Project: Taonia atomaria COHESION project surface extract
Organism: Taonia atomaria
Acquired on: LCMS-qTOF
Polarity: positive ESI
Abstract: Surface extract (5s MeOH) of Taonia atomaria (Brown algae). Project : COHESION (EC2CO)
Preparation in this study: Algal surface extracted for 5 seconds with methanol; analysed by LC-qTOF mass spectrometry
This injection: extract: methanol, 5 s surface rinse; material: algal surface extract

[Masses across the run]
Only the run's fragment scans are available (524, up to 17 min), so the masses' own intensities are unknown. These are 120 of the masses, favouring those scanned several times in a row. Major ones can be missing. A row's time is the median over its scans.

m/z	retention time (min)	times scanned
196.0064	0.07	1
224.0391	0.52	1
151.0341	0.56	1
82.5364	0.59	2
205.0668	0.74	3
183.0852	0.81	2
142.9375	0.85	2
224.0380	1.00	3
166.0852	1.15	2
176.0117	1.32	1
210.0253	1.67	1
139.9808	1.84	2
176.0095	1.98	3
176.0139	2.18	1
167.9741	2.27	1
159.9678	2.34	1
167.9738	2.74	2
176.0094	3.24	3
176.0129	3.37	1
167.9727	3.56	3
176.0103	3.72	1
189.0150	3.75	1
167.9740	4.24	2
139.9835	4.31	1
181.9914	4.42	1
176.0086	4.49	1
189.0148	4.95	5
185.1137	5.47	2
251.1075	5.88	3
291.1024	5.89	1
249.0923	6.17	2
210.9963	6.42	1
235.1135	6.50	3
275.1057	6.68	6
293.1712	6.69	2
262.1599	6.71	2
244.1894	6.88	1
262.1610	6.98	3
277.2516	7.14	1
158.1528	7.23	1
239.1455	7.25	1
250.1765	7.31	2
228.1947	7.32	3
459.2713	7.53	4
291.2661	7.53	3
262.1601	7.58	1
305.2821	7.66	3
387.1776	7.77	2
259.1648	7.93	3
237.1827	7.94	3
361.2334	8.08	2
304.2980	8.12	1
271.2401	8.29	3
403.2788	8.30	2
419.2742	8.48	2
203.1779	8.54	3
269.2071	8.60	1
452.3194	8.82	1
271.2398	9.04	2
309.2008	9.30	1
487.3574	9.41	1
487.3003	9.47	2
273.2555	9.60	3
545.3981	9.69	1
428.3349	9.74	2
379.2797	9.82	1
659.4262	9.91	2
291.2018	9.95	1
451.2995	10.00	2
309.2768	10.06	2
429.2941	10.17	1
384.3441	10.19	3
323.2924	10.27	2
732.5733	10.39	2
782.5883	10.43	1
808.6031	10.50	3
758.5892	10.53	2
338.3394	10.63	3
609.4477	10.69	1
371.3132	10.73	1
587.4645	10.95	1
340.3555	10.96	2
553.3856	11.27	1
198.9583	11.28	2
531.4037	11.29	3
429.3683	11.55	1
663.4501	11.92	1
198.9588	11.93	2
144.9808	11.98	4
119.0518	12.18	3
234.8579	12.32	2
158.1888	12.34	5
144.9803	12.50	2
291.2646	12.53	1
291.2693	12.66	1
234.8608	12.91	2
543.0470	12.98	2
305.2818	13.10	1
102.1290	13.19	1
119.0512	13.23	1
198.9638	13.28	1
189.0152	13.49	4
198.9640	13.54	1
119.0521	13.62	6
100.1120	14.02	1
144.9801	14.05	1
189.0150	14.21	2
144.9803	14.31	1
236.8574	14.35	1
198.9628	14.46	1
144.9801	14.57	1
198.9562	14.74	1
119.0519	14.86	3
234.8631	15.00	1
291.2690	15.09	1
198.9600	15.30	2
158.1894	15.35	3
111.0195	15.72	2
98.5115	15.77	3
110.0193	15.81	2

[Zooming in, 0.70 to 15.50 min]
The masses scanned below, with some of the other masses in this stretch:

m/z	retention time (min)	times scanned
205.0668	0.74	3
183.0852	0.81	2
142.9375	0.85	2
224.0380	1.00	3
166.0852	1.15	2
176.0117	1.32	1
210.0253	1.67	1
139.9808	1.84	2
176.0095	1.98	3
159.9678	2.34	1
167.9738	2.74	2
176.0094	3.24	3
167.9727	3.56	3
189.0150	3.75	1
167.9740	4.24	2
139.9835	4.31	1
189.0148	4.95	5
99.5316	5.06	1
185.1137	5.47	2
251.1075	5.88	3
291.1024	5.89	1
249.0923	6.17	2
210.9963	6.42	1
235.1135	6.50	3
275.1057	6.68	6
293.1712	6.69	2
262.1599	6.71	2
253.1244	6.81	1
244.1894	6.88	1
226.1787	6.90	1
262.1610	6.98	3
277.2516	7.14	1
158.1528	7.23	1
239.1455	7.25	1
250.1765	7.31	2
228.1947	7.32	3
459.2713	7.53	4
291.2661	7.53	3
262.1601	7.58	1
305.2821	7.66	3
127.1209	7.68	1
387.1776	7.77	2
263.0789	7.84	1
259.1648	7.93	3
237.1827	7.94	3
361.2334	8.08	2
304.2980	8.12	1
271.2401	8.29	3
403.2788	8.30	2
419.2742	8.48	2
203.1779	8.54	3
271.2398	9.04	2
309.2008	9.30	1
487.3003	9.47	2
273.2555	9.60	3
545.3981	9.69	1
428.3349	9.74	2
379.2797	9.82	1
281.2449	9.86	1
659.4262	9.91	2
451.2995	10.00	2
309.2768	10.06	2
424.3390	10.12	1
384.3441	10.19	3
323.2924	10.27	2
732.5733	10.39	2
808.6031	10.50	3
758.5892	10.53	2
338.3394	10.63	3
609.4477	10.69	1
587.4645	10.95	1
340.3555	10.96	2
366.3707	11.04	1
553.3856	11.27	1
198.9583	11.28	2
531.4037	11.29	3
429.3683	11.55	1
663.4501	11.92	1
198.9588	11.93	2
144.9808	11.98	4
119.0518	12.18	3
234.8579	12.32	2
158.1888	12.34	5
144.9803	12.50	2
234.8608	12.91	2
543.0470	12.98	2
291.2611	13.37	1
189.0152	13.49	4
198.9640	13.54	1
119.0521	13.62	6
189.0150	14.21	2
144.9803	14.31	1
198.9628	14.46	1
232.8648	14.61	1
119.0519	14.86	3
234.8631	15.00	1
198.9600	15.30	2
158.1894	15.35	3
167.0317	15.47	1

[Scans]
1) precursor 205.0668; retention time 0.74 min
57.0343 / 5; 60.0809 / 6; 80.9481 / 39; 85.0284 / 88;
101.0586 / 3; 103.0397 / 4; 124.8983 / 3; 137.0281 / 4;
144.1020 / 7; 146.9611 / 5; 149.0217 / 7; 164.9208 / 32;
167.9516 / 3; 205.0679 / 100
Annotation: Likely Mannitol, OCC(O)C(O)C(O)C(O)CO or a close isomer (C6H14O6, [M+Na]+).
Assigned peaks: m/z 205.0679 C6H14NaO6+ (precursor) | m/z 103.0397 C4H7O3+ | m/z 85.0284 C4H5O2+ | m/z 57.0343 C3H5O+

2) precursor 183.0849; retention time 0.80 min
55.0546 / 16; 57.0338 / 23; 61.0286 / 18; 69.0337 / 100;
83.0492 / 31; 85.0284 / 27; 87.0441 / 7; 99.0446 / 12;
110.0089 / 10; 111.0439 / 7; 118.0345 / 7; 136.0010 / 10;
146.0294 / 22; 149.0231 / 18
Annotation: Elutes with scan 1, and the two masses fit one molecule, C6H14O6, as [M+Na]+ there and [M+H]+ here. C6H14O6, [M+H]+: Mannitol or an isomer (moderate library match). OCC(O)C(O)C(O)C(O)CO. Compound class: Organooxygen compounds.
Assigned peaks: m/z 111.0439 C6H7O2+ | m/z 99.0446 C5H7O2+ | m/z 87.0441 C4H7O2+ | m/z 85.0284 C4H5O2+ | m/z 83.0492 C5H7O+ | m/z 69.0337 C4H5O+ | m/z 61.0286 C2H5O2+ | m/z 57.0338 C3H5O+ | m/z 55.0546 C4H7+

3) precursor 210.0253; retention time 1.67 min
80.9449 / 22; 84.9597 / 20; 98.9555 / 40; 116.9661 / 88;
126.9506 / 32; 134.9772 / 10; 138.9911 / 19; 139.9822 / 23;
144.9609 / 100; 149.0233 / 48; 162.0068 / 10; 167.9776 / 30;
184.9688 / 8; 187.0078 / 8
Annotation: Reads as inorganic or metal-containing ion.

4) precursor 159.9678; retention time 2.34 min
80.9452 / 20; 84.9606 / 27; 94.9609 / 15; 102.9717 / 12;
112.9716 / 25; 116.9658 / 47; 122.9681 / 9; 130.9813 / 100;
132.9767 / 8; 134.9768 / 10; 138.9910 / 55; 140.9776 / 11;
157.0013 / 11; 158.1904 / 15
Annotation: Reads as inorganic or metal-containing ion.

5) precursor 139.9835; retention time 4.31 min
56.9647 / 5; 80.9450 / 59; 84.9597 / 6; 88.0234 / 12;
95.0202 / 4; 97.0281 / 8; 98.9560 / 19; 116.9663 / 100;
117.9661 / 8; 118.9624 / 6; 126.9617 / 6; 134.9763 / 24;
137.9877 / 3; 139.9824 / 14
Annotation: Reads as inorganic or metal-containing ion.

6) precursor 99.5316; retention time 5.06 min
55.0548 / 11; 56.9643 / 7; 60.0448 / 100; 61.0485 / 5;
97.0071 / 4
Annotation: No annotation.

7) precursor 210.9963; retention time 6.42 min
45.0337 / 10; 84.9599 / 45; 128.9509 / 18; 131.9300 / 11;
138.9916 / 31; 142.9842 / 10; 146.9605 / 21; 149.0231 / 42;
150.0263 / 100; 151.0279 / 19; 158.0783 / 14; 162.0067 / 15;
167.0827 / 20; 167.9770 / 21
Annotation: No annotation.

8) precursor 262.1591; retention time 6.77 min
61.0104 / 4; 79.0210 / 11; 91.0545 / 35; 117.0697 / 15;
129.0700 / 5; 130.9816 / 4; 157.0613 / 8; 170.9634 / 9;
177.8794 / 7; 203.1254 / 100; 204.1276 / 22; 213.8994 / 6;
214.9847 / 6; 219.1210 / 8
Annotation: Low-mass fragments fit 117.0697 C9H9+, 91.0545 C7H7+. Possible markers: 91.0545 (benzyl or tropylium).

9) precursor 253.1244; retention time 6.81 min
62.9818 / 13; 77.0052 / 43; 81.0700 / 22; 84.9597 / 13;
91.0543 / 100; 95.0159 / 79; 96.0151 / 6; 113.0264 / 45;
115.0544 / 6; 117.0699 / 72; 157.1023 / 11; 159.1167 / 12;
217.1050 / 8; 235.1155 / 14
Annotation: Ion formula probably C14H21O2S+.
Assigned peaks: m/z 235.1155 C14H19OS+ (loss of H2O) | m/z 217.1050 C14H17S+ (loss of 2 H2O) | m/z 159.1167 C12H15+ (loss of C2H6O2S) | m/z 117.0699 C9H9+ | m/z 115.0544 C9H7+ | m/z 95.0159 C2H7O2S+ | m/z 91.0543 C7H7+ | m/z 81.0700 C6H9+ | m/z 77.0052 C2H5OS+

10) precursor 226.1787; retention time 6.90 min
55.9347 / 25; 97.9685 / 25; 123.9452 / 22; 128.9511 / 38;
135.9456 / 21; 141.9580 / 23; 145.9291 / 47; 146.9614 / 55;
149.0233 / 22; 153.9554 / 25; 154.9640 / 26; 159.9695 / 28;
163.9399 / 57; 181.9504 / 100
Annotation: The ion is C13H24NO2+. This ion alone may not settle the call. Some main peaks are unassigned, so the spectrum may be mixed.

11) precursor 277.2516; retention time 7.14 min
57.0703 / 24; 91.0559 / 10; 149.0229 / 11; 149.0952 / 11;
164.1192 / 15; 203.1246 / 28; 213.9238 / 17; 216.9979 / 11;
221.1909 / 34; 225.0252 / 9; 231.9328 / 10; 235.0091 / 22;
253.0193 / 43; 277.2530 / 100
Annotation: Precursor loses C4H8 to 221.1909. Low-mass fragments fit 57.0703 C4H9+.

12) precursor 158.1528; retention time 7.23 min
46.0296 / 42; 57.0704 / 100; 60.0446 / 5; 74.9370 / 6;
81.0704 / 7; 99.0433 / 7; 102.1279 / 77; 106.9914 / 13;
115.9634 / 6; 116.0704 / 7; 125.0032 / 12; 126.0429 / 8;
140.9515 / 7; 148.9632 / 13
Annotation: C9H20NO+; most likely C9H19NO as [M+H]+. No structure assigned.
Assigned peaks: m/z 102.1279 C6H16N+ (loss of C3H4O) | m/z 81.0704 C6H9+ | m/z 60.0446 C2H6NO+ (loss of C7H14) | m/z 57.0704 C4H9+ | m/z 46.0296 CH4NO+

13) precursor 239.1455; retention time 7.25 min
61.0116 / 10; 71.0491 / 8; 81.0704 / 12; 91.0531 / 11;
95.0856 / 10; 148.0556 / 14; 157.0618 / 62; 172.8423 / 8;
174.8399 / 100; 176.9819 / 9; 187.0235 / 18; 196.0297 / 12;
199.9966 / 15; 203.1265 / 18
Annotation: Precursor loses 2 H2O to 203.1265. Low-mass fragments fit 95.0856 C7H11+, 81.0704 C6H9+.

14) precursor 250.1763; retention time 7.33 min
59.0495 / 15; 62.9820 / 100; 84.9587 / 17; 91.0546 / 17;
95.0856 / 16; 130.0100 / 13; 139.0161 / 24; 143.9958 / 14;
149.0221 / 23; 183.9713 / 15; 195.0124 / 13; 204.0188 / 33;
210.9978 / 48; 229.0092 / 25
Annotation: Ion formula probably C13H25NNaO2+. This ion alone may not settle the call. Some main peaks are unassigned, so the spectrum may be mixed.

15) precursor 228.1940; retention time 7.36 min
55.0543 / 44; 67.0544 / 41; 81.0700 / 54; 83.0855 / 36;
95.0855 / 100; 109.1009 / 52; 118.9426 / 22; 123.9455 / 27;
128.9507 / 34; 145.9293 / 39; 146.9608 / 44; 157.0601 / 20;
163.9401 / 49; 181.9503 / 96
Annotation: C13H26NO2+; most likely C13H22O2 as [M+NH4]+. No structure assigned. Some main peaks are unassigned, so the spectrum may be mixed.

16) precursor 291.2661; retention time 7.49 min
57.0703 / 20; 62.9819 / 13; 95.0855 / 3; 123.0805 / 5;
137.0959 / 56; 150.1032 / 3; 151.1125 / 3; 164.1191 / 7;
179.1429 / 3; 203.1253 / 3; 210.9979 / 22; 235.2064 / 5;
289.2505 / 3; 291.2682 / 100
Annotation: Ion formula probably C20H35O+.
Assigned peaks: m/z 291.2682 C20H35O+ (precursor) | m/z 235.2064 C16H27O+ (loss of C4H8) | m/z 179.1429 C12H19O+ | m/z 164.1191 C11H16O+• | m/z 151.1125 C10H15O+ | m/z 137.0959 C9H13O+ | m/z 123.0805 C8H11O+ | m/z 95.0855 C7H11+ | m/z 57.0703 C4H9+

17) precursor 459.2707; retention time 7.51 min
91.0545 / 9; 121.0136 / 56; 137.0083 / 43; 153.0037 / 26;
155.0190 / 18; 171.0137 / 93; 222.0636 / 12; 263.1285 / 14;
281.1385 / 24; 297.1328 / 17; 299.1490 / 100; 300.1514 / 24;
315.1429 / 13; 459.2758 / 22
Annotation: Low-mass fragments fit 91.0545 C7H7+.

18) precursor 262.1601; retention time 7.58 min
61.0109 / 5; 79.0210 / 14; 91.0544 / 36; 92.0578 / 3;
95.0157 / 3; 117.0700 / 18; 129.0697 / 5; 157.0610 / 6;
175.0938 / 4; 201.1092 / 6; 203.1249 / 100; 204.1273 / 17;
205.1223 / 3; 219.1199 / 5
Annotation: Low-mass fragments fit 129.0697 C10H9+, 117.0700 C9H9+, 91.0544 C7H7+. Possible markers: 91.0544 (benzyl or tropylium).

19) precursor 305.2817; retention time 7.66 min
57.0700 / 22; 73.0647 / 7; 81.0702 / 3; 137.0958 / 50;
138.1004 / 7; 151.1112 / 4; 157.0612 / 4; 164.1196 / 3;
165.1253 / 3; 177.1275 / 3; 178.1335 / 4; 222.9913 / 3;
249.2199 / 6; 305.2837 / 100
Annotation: C21H37O+; most likely C21H36O as [M+H]+. No structure assigned.
Assigned peaks: m/z 305.2837 C21H37O+ (precursor) | m/z 249.2199 C17H29O+ (loss of C4H8) | m/z 177.1275 C12H17O+ | m/z 151.1112 C10H15O+ | m/z 137.0958 C9H13O+ | m/z 81.0702 C6H9+ | m/z 73.0647 C4H9O+ | m/z 57.0700 C4H9+

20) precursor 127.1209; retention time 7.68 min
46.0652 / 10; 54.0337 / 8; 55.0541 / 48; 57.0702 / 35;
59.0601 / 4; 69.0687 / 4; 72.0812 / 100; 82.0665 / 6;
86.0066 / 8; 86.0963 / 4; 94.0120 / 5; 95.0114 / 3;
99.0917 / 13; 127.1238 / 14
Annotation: Precursor loses C2H4 to 99.0917. Low-mass fragments fit 55.0541 C4H7+, 54.0337 C3H4N+, 46.0652 C2H8N+.

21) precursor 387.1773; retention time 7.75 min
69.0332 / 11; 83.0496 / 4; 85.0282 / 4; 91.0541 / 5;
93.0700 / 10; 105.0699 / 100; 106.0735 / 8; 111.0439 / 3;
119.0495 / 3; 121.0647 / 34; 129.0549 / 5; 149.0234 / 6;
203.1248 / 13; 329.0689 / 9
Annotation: C22H27O6+; most likely C22H26O6 as [M+H]+. No structure assigned.
Assigned peaks: m/z 149.0234 C8H5O3+ | m/z 129.0549 C6H9O3+ | m/z 121.0647 C8H9O+ | m/z 105.0699 C8H9+ | m/z 93.0700 C7H9+ | m/z 91.0541 C7H7+ | m/z 85.0282 C4H5O2+ | m/z 69.0332 C4H5O+
Ranked candidates for C22H26O6 [M+H]+: Cc1ccc(C2OC3COC(c4ccc(C)cc4)OC3C(C(O)CO)O2)cc1, p=34% | Cc1ccccc1C1(C)OC2COC(c3ccccc3)OC2C(C(O)CO)O1, p=11% | Cc1ccc(C2OCC(C(O)C(O)C3COC(c4ccc(C)cc4)O3)O2)cc1, p=6% | CC1(c2ccccc2)OC2COC(C)(c3ccccc3)OC2C(C(O)CO)O1, p=5% | Cc1ccc(C2OCC(C3OC(c4ccc(C)cc4)OC3C(O)CO)O2)cc1, p=4% | not listed, p=40%

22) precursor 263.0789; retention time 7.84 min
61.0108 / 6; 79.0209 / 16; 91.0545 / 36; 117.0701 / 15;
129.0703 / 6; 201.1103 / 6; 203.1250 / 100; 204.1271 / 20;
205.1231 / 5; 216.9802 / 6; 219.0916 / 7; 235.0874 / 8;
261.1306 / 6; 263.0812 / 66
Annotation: Low-mass fragments fit 129.0703 C10H9+, 117.0701 C9H9+, 91.0545 C7H7+. Possible markers: 91.0545 (benzyl or tropylium).

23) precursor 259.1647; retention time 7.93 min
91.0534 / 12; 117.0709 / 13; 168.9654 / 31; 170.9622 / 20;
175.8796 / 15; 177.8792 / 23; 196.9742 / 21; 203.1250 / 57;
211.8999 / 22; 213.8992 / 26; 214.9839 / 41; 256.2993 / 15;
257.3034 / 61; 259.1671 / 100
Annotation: Ion formula probably C15H24NaO2+. This ion alone may not settle the call. Some main peaks are unassigned, so the spectrum may be mixed.

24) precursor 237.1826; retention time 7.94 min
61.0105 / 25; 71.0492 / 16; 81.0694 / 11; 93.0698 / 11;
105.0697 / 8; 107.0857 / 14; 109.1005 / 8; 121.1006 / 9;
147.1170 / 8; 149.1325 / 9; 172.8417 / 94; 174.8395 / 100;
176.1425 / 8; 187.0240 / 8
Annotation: C15H25O2+; most likely C15H24O2 as [M+H]+. No structure assigned. Some main peaks are unassigned, so the spectrum may be mixed.

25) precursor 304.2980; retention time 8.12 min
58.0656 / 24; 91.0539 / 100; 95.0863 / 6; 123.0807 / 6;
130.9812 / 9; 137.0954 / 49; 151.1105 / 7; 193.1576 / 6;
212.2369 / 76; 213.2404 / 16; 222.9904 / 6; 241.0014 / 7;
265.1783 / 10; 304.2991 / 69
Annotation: The ion is C21H38N+.
Assigned peaks: m/z 304.2991 C21H38N+ (precursor) | m/z 212.2369 C14H30N+ (loss of C7H8) | m/z 95.0863 C7H11+ | m/z 91.0539 C7H7+ | m/z 58.0656 C3H8N+

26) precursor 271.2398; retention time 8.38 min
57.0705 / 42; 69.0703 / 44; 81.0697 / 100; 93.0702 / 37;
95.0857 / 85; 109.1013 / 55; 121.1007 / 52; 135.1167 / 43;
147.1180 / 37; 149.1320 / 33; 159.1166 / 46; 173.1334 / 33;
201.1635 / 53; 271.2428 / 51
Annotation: The ion is C20H31+.
Assigned peaks: m/z 271.2428 C20H31+ (precursor) | m/z 201.1635 C15H21+ (loss of C5H10) | m/z 173.1334 C13H17+ (loss of C7H14) | m/z 159.1166 C12H15+ | m/z 149.1320 C11H17+ | m/z 135.1167 C10H15+ | m/z 121.1007 C9H13+ | m/z 109.1013 C8H13+ | m/z 95.0857 C7H11+ | m/z 93.0702 C7H9+ | m/z 81.0697 C6H9+ | m/z 69.0703 C5H9+ | m/z 57.0705 C4H9+

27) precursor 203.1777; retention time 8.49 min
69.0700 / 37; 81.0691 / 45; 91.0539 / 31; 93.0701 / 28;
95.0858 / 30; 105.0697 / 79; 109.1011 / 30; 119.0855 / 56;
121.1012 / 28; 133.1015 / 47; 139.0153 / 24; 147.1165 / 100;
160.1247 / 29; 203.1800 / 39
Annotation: The ion is C15H23+.
Assigned peaks: m/z 203.1800 C15H23+ (precursor) | m/z 160.1247 C12H16+• | m/z 147.1165 C11H15+ (loss of C4H8) | m/z 133.1015 C10H13+ (loss of C5H10) | m/z 121.1012 C9H13+ (loss of C6H10) | m/z 119.0855 C9H11+ (loss of C6H12) | m/z 109.1011 C8H13+ (loss of C7H10) | m/z 105.0697 C8H9+ (loss of C7H14) | m/z 95.0858 C7H11+ | m/z 93.0701 C7H9+ | m/z 91.0539 C7H7+ | m/z 81.0691 C6H9+ | m/z 69.0700 C5H9+

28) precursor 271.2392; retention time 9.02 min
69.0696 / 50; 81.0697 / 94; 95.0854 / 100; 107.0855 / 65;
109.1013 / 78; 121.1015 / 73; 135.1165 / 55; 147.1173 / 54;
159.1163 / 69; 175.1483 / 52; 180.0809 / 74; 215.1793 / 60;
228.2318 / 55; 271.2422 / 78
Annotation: The ion is C20H31+.
Assigned peaks: m/z 271.2422 C20H31+ (precursor) | m/z 215.1793 C16H23+ (loss of C4H8) | m/z 175.1483 C13H19+ (loss of C7H12) | m/z 159.1163 C12H15+ | m/z 147.1173 C11H15+ | m/z 135.1165 C10H15+ | m/z 121.1015 C9H13+ | m/z 109.1013 C8H13+ | m/z 107.0855 C8H11+ | m/z 95.0854 C7H11+ | m/z 81.0697 C6H9+ | m/z 69.0696 C5H9+

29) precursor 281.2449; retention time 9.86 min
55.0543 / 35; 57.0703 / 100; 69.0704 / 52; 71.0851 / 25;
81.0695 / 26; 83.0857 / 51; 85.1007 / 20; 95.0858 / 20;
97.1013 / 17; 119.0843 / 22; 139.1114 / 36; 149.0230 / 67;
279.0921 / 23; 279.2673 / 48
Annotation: The ion is C18H33O2+.
Assigned peaks: m/z 139.1114 C9H15O+ | m/z 97.1013 C7H13+ | m/z 95.0858 C7H11+ | m/z 85.1007 C6H13+ | m/z 83.0857 C6H11+ | m/z 81.0695 C6H9+ | m/z 71.0851 C5H11+ | m/z 69.0704 C5H9+ | m/z 57.0703 C4H9+ | m/z 55.0543 C4H7+

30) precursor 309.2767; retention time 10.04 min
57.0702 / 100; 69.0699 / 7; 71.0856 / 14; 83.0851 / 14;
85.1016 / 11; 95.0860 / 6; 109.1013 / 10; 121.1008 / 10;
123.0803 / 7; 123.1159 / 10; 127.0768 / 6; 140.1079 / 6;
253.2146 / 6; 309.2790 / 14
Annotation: C20H37O2+; most likely C20H36O2 as [M+H]+. No structure assigned.
Assigned peaks: m/z 309.2790 C20H37O2+ (precursor) | m/z 123.1159 C9H15+ | m/z 123.0803 C8H11O+ | m/z 121.1008 C9H13+ | m/z 109.1013 C8H13+ | m/z 95.0860 C7H11+ | m/z 85.1016 C6H13+ | m/z 83.0851 C6H11+ | m/z 71.0856 C5H11+ | m/z 69.0699 C5H9+ | m/z 57.0702 C4H9+

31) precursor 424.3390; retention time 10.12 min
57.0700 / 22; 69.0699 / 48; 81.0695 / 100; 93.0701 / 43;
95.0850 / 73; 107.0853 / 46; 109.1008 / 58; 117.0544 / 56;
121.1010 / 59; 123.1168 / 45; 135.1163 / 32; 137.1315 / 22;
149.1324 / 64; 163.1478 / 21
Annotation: C25H46NO4+; most likely C25H42O4 as [M+NH4]+. No structure assigned. Class: Prenol lipids.
Assigned peaks: m/z 163.1478 C12H19+ | m/z 149.1324 C11H17+ | m/z 137.1315 C10H17+ | m/z 135.1163 C10H15+ | m/z 123.1168 C9H15+ | m/z 121.1010 C9H13+ | m/z 117.0544 C5H9O3+ | m/z 109.1008 C8H13+ | m/z 107.0853 C8H11+ | m/z 95.0850 C7H11+ | m/z 93.0701 C7H9+ | m/z 81.0695 C6H9+ | m/z 69.0699 C5H9+ | m/z 57.0700 C4H9+

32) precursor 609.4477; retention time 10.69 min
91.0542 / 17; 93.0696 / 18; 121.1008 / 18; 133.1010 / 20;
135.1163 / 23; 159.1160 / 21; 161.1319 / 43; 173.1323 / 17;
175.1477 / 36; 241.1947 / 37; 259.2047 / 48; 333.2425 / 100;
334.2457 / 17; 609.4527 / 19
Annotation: Ion formula probably C39H61O5+.
Assigned peaks: m/z 609.4527 C39H61O5+ (precursor) | m/z 333.2425 C21H33O3+ | m/z 259.2047 C18H27O+ | m/z 241.1947 C18H25+ | m/z 175.1477 C13H19+ | m/z 173.1323 C13H17+ | m/z 161.1319 C12H17+ | m/z 159.1160 C12H15+ | m/z 135.1163 C10H15+ | m/z 133.1010 C10H13+ | m/z 121.1008 C9H13+ | m/z 93.0696 C7H9+ | m/z 91.0542 C7H7+

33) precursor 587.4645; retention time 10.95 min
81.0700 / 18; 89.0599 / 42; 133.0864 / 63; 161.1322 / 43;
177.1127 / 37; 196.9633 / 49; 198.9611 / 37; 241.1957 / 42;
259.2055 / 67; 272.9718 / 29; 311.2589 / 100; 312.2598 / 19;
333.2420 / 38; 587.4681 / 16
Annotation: C37H63O5+; most likely C37H62O5 as [M+H]+. No structure assigned.
Assigned peaks: m/z 587.4681 C37H63O5+ (precursor) | m/z 333.2420 C21H33O3+ | m/z 311.2589 C19H35O3+ | m/z 259.2055 C18H27O+ | m/z 241.1957 C18H25+ | m/z 161.1322 C12H17+ | m/z 81.0700 C6H9+

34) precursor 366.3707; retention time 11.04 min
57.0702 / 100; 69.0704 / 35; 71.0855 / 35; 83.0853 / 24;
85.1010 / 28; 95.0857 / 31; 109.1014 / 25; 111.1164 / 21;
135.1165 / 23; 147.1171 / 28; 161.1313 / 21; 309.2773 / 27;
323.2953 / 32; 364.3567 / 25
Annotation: Ion formula probably C24H48NO+.
Assigned peaks: m/z 147.1171 C11H15+ | m/z 135.1165 C10H15+ | m/z 111.1164 C8H15+ | m/z 109.1014 C8H13+ | m/z 95.0857 C7H11+ | m/z 85.1010 C6H13+ | m/z 83.0853 C6H11+ | m/z 71.0855 C5H11+ | m/z 69.0704 C5H9+ | m/z 57.0702 C4H9+

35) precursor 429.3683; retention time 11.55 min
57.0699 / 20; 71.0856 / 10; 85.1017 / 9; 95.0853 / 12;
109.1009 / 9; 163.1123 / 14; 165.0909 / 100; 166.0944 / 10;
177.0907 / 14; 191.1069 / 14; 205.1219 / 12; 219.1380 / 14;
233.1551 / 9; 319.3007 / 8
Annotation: The ion is C29H49O2+. Class: Prenol lipids.
Assigned peaks: m/z 319.3007 C22H39O+ | m/z 219.1380 C14H19O2+ | m/z 205.1219 C13H17O2+ | m/z 191.1069 C12H15O2+ | m/z 177.0907 C11H13O2+ | m/z 165.0909 C10H13O2+ | m/z 163.1123 C11H15O+ | m/z 109.1009 C8H13+ | m/z 95.0853 C7H11+ | m/z 85.1017 C6H13+ | m/z 71.0856 C5H11+ | m/z 57.0699 C4H9+

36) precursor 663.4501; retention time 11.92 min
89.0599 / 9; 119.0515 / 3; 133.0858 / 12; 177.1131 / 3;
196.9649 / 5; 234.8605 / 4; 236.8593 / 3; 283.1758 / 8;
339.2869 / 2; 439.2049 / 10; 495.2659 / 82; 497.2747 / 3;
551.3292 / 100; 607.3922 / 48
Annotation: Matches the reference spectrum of Tris(2,4-di-tert-butylphenyl)phosphate. Formula C42H63O4P, ion [M+H]+, structure CC(C)(C)c1ccc(OP(=O)(Oc2ccc(C(C)(C)C)cc2C(C)(C)C)Oc2ccc(C(C)(C)C)cc2C(C)(C)C)c(C(C)(C)C)c1.
Assigned peaks: m/z 607.3922 C38H56O4P+ (loss of C4H8) | m/z 551.3292 C34H48O4P+ | m/z 495.2659 C30H40O4P+ | m/z 439.2049 C26H32O4P+

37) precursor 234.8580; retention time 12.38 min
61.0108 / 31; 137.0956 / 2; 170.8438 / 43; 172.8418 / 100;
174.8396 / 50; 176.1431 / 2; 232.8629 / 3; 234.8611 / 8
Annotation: Reads as inorganic or metal-containing ion.

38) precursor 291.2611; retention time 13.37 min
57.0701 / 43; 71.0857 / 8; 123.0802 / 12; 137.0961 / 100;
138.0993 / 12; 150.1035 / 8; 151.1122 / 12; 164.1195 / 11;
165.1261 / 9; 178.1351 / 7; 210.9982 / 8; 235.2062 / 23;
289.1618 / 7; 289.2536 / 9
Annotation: Low-mass fragments fit 71.0857 C5H11+, 57.0701 C4H9+.

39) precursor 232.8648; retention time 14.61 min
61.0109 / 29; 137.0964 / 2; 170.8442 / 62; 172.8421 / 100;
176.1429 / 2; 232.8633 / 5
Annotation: Reads as inorganic or metal-containing ion.

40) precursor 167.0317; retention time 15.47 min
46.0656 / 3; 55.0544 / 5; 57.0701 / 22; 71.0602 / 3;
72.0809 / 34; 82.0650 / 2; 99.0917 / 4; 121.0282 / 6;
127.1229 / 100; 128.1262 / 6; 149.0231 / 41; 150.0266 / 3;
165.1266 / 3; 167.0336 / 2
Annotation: Ion formula probably C8H7O4+. This ion alone may not settle the call. Some main peaks are unassigned, so the spectrum may be mixed.

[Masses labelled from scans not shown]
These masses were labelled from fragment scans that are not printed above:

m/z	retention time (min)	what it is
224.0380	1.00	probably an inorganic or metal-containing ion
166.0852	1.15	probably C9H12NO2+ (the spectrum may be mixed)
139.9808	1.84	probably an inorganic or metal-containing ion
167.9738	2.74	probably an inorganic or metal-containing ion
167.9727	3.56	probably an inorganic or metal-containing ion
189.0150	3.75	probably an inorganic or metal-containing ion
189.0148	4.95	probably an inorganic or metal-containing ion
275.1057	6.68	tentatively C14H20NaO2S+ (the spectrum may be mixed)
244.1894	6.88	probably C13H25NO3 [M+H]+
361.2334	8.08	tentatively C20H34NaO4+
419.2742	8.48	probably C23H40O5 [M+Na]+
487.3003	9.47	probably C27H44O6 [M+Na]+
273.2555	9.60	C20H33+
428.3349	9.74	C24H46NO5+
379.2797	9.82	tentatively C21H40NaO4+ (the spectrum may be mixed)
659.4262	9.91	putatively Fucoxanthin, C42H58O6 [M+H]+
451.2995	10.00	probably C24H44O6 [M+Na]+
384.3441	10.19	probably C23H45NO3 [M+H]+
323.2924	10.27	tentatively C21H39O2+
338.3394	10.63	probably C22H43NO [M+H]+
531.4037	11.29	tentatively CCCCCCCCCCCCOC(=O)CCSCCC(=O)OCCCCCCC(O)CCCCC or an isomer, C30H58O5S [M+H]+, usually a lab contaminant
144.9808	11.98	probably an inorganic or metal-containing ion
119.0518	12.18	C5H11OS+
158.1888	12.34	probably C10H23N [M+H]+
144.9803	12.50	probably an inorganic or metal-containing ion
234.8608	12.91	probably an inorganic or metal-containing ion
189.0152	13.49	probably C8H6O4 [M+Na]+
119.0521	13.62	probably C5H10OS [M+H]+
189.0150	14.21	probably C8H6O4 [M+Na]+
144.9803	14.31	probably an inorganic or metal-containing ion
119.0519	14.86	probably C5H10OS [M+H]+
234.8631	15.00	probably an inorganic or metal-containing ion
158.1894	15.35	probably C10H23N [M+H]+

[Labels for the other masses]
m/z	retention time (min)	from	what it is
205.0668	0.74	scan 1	likely Mannitol or an isomer, C6H14O6 [M+Na]+
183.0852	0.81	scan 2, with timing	probably [M+H]+ of the molecule that gives 205.0668 (likely Mannitol or an isomer)
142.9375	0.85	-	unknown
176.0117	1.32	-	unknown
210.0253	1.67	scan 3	probably an inorganic or metal-containing ion
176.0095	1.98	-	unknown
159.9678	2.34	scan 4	probably an inorganic or metal-containing ion
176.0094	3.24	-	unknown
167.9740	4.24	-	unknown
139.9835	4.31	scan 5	probably an inorganic or metal-containing ion
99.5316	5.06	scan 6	unknown
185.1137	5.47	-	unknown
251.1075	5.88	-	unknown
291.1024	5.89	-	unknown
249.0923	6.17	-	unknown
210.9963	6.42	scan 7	unknown
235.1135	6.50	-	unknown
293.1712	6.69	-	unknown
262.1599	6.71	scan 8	unknown
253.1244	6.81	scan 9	tentatively C14H21O2S+
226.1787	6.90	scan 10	probably C13H24NO2+ (the spectrum may be mixed)
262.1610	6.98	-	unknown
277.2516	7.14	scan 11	unknown
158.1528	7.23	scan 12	probably C9H19NO [M+H]+
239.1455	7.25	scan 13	unknown
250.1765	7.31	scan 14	tentatively C13H25NNaO2+ (the spectrum may be mixed)
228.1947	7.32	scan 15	probably C13H22O2 [M+NH4]+ (the spectrum may be mixed)
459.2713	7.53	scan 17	unknown
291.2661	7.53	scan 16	tentatively C20H35O+
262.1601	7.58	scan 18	unknown
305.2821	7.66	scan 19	probably C21H36O [M+H]+
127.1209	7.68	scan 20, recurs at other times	unknown (perhaps background, or a peak's tail)
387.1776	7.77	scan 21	probably C22H26O6 [M+H]+
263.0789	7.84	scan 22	unknown
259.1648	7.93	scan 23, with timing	probably [M+Na]+ of the molecule that gives 237.1827 (C15H24O2)
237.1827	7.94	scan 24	probably C15H24O2 [M+H]+ (the spectrum may be mixed)
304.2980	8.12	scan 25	C21H38N+
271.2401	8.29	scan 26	C20H31+
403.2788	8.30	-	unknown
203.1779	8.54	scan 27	C15H23+
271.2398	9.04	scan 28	C20H31+
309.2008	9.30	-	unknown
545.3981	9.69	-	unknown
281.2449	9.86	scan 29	C18H33O2+
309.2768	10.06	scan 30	probably C20H36O2 [M+H]+
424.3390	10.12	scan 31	probably C25H42O4 [M+NH4]+
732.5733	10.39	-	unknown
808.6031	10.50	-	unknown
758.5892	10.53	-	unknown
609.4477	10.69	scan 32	tentatively C39H61O5+
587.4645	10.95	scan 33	probably C37H62O5 [M+H]+
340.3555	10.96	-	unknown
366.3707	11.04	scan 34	tentatively C24H48NO+
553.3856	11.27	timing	probably [M+Na]+ of the molecule that gives 531.4037 (tentatively CCCCCCCCCCCCOC(=O)CCSCCC(=O)OCCCCCCC(O)CCCCC or an isomer), usually a lab contaminant
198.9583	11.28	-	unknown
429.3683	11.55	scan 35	C29H49O2+
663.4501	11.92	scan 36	putatively Tris(2,4-di-tert-butylphenyl)phosphate, C42H63O4P [M+H]+, usually a lab contaminant
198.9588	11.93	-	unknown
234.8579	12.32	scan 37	probably an inorganic or metal-containing ion
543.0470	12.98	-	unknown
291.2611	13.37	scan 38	unknown
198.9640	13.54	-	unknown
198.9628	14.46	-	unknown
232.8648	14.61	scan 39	probably an inorganic or metal-containing ion
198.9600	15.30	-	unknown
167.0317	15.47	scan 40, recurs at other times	tentatively C8H7O4+ (the spectrum may be mixed) (perhaps background, or a peak's tail)

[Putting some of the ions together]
- At 0.74 min, 2 masses probably come from one molecule, likely Mannitol or an isomer (C6H14O6): 205.0668 [M+Na]+ and 183.0852 [M+H]+.
- At 7.94 min, 2 masses probably come from one molecule, C15H24O2: 237.1827 [M+H]+ and 259.1648 [M+Na]+.
- At 11.29 min, 2 masses probably come from one molecule, tentatively CCCCCCCCCCCCOC(=O)CCSCCC(=O)OCCCCCCC(O)CCCCC or an isomer (C30H58O5S), usually a lab contaminant: 531.4037 [M+H]+ and 553.3856 [M+Na]+.